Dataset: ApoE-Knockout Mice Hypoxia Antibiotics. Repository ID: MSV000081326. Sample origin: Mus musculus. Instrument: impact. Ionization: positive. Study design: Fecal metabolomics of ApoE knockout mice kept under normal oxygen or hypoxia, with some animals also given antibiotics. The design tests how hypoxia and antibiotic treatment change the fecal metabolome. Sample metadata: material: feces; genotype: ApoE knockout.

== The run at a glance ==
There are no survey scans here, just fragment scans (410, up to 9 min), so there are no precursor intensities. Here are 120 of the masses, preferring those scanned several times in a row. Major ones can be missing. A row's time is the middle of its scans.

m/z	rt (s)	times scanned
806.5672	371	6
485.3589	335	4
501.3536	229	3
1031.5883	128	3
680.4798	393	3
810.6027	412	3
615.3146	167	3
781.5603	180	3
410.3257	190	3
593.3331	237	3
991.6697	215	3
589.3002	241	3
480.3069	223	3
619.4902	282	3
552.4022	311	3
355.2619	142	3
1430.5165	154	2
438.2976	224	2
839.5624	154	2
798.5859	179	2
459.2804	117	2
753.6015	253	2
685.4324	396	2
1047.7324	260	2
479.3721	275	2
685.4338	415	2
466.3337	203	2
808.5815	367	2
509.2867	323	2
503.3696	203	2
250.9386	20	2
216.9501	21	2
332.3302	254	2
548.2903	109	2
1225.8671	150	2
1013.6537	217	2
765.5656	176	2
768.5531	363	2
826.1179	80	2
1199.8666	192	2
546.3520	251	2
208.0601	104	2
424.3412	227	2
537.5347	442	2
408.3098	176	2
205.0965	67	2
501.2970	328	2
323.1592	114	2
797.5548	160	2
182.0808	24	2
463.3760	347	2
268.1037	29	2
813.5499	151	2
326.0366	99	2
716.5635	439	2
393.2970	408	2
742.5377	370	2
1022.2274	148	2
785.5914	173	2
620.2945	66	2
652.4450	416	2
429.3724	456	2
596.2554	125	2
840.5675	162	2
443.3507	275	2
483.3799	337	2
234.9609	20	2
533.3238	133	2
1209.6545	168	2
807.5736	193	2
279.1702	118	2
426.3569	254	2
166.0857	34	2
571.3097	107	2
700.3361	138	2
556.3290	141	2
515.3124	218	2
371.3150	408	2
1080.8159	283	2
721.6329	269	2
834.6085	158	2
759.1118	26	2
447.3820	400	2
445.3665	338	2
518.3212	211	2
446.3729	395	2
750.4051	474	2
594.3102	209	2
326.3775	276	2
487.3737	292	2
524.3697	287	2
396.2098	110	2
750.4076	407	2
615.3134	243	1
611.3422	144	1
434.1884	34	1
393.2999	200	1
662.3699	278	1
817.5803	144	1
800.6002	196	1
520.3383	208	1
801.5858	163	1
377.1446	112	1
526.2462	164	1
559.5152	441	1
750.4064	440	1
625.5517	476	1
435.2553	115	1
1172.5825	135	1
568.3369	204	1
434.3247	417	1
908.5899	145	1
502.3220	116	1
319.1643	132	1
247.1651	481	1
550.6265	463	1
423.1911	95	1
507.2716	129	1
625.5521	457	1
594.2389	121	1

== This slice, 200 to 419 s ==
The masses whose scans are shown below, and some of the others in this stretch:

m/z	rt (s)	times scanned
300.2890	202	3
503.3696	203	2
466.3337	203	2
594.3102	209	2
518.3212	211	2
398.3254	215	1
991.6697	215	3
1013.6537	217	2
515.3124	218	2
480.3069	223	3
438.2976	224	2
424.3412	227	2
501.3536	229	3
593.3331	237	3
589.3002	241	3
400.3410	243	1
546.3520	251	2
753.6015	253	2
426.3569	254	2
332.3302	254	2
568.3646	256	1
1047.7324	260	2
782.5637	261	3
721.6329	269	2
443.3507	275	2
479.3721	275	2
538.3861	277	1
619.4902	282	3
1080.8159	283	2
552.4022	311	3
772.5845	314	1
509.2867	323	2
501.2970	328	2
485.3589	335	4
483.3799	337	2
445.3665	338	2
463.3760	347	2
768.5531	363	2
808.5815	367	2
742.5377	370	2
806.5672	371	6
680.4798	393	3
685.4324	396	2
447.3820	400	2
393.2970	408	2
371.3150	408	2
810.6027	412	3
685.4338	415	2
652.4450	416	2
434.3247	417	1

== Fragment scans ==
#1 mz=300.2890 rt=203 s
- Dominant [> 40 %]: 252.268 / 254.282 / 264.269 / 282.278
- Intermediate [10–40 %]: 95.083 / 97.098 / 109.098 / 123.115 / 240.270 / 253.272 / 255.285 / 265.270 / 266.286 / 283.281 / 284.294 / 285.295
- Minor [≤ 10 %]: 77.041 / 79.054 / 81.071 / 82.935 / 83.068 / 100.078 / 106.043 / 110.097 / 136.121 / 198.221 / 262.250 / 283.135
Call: Composition C18H38NO2+; not identified further.
Annotated peaks:
  79.054: C6H7+
  110.097: C7H12N+
  198.221: C13H28N+
  252.268: C17H34N+ loss of CH4O2
  254.282: C17H36N+ loss of CH2O2
  264.269: C18H34N+ loss of 2 H2O
  282.278: C18H36NO+ loss of H2O

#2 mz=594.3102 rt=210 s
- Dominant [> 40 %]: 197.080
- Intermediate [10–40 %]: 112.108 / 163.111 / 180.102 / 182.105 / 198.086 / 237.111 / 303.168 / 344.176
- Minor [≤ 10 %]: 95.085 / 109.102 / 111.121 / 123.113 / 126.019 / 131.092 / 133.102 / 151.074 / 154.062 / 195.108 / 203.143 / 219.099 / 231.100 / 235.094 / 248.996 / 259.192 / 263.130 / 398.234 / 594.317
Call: Low-mass fragments fit 95.085 C7H11+. No confident formula. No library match.

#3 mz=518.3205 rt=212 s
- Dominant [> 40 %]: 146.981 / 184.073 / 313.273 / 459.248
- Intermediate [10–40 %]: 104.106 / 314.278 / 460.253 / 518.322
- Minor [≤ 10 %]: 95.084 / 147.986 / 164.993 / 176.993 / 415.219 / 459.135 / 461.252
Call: C24H50NO7P, [M+Na]+: LPC 16:0 or an isomer (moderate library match).
Annotated peaks:
  95.084: C7H11+
  104.106: C5H14NO+
  146.981: C2H5NaO4P+
  313.273: C19H37O3+
  415.219: C19H37NaO6P+
  459.248: C21H41NaO7P+ loss of C3H9N

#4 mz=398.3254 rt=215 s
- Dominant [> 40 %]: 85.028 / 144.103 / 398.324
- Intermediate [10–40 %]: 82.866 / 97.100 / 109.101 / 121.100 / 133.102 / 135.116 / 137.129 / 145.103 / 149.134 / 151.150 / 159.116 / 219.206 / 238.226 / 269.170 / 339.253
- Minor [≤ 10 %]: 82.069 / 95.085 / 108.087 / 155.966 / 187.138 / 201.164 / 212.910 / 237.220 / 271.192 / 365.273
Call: Level 3: CAR 16:1 | C23H43NO4 | [M+H]+. Double-bond position and branching are not determined.
Annotated peaks:
  85.028: C4H5O2+
  95.085: C7H11+
  97.100: C7H13+
  109.101: C8H13+
  121.100: C9H13+
  135.116: C10H15+
  159.116: C12H15+
  237.220: C16H29O+
  339.253: C20H35O4+ loss of C3H9N
  398.324: C23H44NO4+ (precursor)

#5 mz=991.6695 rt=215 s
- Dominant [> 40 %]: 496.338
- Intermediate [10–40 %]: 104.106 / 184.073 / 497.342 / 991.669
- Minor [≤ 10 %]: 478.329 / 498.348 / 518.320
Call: Appears at about the same time as scan 3, and together they fit one molecule, C24H50NO7P, as [M+Na]+ there and [2M+H]+ here. The ion is then C48H101N2O14P2+.
Annotated peaks:
  104.106: C5H14NO+
  184.073: C5H15NO4P+
  991.669: C48H101N2O14P2+ (precursor)

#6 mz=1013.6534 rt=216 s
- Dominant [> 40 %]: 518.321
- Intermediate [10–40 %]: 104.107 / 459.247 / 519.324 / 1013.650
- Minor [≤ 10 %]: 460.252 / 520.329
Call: Composition C48H100N2NaO14P2+; not identified further.
Annotated peaks:
  104.107: C5H14NO+
  1013.650: C48H100N2NaO14P2+ (precursor)

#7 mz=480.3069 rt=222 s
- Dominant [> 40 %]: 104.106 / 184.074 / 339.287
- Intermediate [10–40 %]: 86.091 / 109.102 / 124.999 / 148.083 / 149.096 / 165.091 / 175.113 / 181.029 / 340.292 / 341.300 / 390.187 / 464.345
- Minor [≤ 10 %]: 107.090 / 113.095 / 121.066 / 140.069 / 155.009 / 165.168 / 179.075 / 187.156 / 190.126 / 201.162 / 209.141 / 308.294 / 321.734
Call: Composition C23H47NO7P+; not identified further.
Annotated peaks:
  104.106: C5H14NO+
  113.095: C7H13O+
  124.999: C2H6O4P+
  140.069: C7H10NO2+
  149.096: C10H13O+
  155.009: C3H8O5P+
  308.294: C20H38NO+
  339.287: C21H39O3+

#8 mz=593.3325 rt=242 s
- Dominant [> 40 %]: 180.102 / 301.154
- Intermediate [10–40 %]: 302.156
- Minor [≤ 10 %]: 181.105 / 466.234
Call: Ion C33H45N4O6+, likely [M+H]+ of C33H44N4O6; structure open.
Annotated peaks:
  180.102: C10H14NO2+
  301.154: C17H21N2O3+
  466.234: C31H32NO3+
Candidates for C33H44N4O6 [M+H]+, with the chance of each:
  Urobilinogen, CCC1=C(C)C(Cc2[nH]c(Cc3[nH]c(CC4NC(=O)C(C)=C4CC)c(C)c3CCC(=O)O)c(CCC(=O)O)c2C)NC1=O, p=0.45
  none of these, p=0.55

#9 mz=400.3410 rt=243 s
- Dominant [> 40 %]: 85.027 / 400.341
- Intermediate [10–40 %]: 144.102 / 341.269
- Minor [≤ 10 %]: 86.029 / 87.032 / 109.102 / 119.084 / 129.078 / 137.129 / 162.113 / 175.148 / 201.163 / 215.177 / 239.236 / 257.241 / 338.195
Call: acylcarnitine; CAR 16:0; C23H45NO4; [M+H]+.
Annotated peaks:
  85.027: C4H5O2+
  119.084: C9H11+
  144.102: C7H14NO2+
  162.113: C7H16NO3+
  175.148: C13H19+
  201.163: C15H21+
  215.177: C16H23+
  239.236: C16H31O+
  400.341: C23H46NO4+ (precursor)

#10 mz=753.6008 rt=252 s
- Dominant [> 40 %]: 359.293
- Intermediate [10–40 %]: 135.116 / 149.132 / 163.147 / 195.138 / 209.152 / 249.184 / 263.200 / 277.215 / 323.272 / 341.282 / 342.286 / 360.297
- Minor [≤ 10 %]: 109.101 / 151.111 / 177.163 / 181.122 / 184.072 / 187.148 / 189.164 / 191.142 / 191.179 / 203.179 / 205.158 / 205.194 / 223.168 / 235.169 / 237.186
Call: Composition C48H81O6+; not identified further. Likely class: Steroids and steroid derivatives.
Annotated peaks:
  109.101: C8H13+
  135.116: C10H15+
  149.132: C11H17+
  151.111: C10H15O+
  163.147: C12H19+
  177.163: C13H21+
  181.122: C11H17O2+
  187.148: C14H19+
  191.142: C13H19O+
  191.179: C14H23+
  195.138: C12H19O2+
  203.179: C15H23+
  205.158: C14H21O+
  205.194: C15H25+
  209.152: C13H21O2+
  223.168: C14H23O2+
  235.169: C15H23O2+
  249.184: C16H25O2+
  263.200: C17H27O2+
  277.215: C18H29O2+
  323.272: C24H35+
  341.282: C24H37O+
  359.293: C24H39O2+

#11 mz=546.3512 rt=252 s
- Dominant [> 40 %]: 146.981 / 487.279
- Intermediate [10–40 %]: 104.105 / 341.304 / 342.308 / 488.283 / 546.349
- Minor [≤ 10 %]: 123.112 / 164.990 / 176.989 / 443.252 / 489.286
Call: Tentative: LPC 18:0 (C26H54NO7P, [M+Na]+).
Annotated peaks:
  146.981: C2H5NaO4P+
  341.304: C21H41O3+
  443.252: C21H41NaO6P+
  487.279: C23H45NaO7P+ loss of C3H9N
  546.349: C26H54NNaO7P+ (precursor)

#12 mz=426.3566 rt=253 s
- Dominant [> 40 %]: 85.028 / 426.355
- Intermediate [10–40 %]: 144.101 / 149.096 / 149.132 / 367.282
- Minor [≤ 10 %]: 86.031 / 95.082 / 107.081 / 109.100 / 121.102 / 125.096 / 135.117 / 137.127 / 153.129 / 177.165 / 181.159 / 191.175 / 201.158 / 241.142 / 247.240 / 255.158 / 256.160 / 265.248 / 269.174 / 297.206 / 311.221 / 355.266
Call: Lipid: CAR 18:1 (C25H47NO4, [M+H]+).
Annotated peaks:
  85.028: C4H5O2+
  109.100: C8H13+
  125.096: C8H13O+
  144.101: C7H14NO2+
  149.096: C10H13O+
  149.132: C11H17+
  241.142: C13H21O4+
  247.240: C18H31+
  255.158: C14H23O4+
  269.174: C15H25O4+
  297.206: C17H29O4+
  311.221: C18H31O4+
  367.282: C22H39O4+ loss of C3H9N
  426.355: C25H48NO4+ (precursor)

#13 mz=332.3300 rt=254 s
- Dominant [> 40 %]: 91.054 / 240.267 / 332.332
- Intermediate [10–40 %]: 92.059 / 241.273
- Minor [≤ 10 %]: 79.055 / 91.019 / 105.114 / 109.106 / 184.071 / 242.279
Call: Composition C23H42N+; not identified further.
Annotated peaks:
  91.054: C7H7+
  240.267: C16H34N+ loss of C7H8
  332.332: C23H42N+ (precursor)

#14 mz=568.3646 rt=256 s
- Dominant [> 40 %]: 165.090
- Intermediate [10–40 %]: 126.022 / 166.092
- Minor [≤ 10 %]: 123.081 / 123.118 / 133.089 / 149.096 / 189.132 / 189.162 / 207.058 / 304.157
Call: Composition C31H54NO6S+; not identified further.
Annotated peaks:
  126.022: C2H8NO3S+
  149.096: C10H13O+
  165.090: C10H13O2+
  189.162: C14H21+
  304.157: C14H26NO4S+

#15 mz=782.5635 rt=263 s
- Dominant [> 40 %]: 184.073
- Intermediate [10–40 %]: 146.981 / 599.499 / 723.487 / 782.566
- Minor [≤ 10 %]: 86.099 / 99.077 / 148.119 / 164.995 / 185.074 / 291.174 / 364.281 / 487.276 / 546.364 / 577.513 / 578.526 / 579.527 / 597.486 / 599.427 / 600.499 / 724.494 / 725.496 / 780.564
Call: Composition C42H82NNaO8P+; not identified further.
Annotated peaks:
  146.981: C2H5NaO4P+
  291.174: C21H23O+
  364.281: C20H39NNaO3+
  487.276: C23H45NaO7P+
  577.513: C35H70NaO4+
  579.527: C35H72NaO4+
  597.486: C39H65O4+
  723.487: C39H73NaO8P+ loss of C3H9N
  782.566: C42H82NNaO8P+ (precursor)

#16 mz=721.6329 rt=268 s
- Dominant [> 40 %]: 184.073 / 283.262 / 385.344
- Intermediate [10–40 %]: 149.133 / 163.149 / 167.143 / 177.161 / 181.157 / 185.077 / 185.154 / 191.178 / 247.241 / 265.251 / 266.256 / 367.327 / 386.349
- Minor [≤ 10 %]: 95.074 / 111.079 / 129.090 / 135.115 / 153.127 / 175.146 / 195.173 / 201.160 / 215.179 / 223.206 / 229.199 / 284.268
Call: Low-mass fragments fit 153.127 C10H17O+, 149.133 C11H17+, 135.115 C10H15+. No confident formula. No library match.

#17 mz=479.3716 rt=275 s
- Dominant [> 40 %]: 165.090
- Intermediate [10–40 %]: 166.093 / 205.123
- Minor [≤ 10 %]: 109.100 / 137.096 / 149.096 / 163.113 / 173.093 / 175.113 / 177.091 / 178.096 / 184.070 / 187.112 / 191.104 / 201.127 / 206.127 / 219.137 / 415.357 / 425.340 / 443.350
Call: Ion C29H51O5+, likely [M+H]+ of C29H50O5; structure open. Likely class: Prenol lipids.
Annotated peaks:
  109.100: C8H13+
  137.096: C9H13O+
  149.096: C10H13O+
  165.090: C10H13O2+
  177.091: C11H13O2+
  201.127: C14H17O+
  219.137: C14H19O2+
  415.357: C28H47O2+ loss of CH2O2 + H2O
  425.340: C29H45O2+ loss of 3 H2O
  443.350: C29H47O3+ loss of 2 H2O
Candidates for C29H50O5 [M+H]+, with the chance of each:
  Cc1c(C)c2c(c(C)c1O)CCC(C)(CCCC(C)CCCC(C)(O)CCC(O)C(C)(C)O)O2, p=0.45
  Cc1c(C)c2c(c(C)c1O)CCC(C)(CCCC(CO)CCCC(CO)CCCC(C)CO)O2, p=0.09
  CCC(O)C(O)CCC(C)(O)CCCC(C)CCCC1(C)CCc2c(C)c(O)c(C)c(C)c2O1, p=0.07
  none of these, p=0.39

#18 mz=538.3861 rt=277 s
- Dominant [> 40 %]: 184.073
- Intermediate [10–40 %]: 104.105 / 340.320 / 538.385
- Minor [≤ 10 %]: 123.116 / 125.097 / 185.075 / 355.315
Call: Lipid: LPC 19:0 (C27H56NO7P, [M+H]+).
Annotated peaks:
  123.116: C9H15+
  184.073: C5H15NO4P+
  340.320: C21H42NO2+
  538.385: C27H57NO7P+ (precursor)

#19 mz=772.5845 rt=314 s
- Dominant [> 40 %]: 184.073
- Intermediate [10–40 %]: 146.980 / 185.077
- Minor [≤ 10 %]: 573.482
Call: Composition C43H83NO8P+; not identified further. This scan alone may not settle the call.

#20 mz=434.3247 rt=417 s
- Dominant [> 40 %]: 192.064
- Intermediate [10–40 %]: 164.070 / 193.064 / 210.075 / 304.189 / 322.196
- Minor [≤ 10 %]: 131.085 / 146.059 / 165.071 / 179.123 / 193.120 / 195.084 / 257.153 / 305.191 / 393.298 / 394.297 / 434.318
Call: Best ion formula, uncertain: C26H44NO4+.
Annotated peaks:
  131.085: C10H11+
  146.059: C9H8NO+
  164.070: C9H10NO2+
  192.064: C10H10NO3+
  193.064: C14H9O+
  210.075: C10H12NO4+
  304.189: C18H26NO3+
  393.298: C24H41O4+ loss of C2H3N

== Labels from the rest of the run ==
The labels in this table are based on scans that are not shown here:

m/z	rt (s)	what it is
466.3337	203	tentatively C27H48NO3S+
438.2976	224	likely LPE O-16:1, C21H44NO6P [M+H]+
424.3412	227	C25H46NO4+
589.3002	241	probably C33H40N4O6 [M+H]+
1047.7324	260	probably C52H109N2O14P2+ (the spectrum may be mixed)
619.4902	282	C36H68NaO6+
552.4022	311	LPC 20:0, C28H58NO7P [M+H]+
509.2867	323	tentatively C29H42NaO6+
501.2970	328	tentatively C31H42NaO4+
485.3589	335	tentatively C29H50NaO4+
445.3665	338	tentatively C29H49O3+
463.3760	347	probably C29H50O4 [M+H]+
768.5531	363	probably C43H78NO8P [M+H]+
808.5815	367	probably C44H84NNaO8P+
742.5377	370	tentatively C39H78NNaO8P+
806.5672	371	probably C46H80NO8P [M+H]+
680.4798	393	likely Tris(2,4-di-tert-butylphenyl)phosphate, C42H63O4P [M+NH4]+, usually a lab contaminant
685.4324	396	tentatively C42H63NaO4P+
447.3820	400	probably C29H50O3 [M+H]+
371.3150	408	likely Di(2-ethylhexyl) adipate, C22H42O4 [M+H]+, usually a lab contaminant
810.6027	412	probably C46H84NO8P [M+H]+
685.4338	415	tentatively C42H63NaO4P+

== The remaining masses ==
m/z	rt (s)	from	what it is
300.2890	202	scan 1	C18H38NO2+
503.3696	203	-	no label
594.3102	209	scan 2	no label
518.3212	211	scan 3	tentatively LPC 16:0 or an isomer, C24H50NO7P [M+Na]+
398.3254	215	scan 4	CAR 16:1, C23H43NO4 [M+H]+
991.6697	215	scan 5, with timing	probably [2M+H]+ of the molecule that gives 518.3212 (tentatively LPC 16:0 or an isomer)
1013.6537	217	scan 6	C48H100N2NaO14P2+
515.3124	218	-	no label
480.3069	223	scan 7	C23H47NO7P+
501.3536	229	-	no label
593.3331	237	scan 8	probably C33H44N4O6 [M+H]+
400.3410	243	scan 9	CAR 16:0, C23H45NO4 [M+H]+
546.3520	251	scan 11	tentatively LPC 18:0 or an isomer, C26H54NO7P [M+Na]+
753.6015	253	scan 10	C48H81O6+
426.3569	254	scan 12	CAR 18:1, C25H47NO4 [M+H]+
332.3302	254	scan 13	C23H42N+
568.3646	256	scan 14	C31H54NO6S+
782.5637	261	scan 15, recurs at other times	C42H82NNaO8P+ (perhaps background, or a peak's tail)
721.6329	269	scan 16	no label
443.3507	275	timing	probably [M+H-2H2O]+ of the molecule that gives 479.3721 (C29H50O5)
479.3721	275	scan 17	probably C29H50O5 [M+H]+
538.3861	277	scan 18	LPC 19:0, C27H56NO7P [M+H]+
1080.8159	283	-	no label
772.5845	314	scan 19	probably C43H83NO8P+
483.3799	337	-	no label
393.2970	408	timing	probably [M+Na]+ of the molecule that gives 371.3150 (likely Di(2-ethylhexyl) adipate), usually a lab contaminant
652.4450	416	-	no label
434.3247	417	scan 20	tentatively C26H44NO4+

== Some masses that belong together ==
- At 211 s, 2 masses probably come from one molecule, tentatively LPC 16:0 or an isomer (C24H50NO7P): 518.3212 [M+Na]+ and 991.6697 [2M+H]+.
- At 275 s, 2 masses probably come from one molecule, C29H50O5: 479.3721 [M+H]+ and 443.3507 [M+H-2H2O]+.
- At 408 s, 2 masses probably come from one molecule, likely Di(2-ethylhexyl) adipate (C22H42O4), usually a lab contaminant: 371.3150 [M+H]+ and 393.2970 [M+Na]+.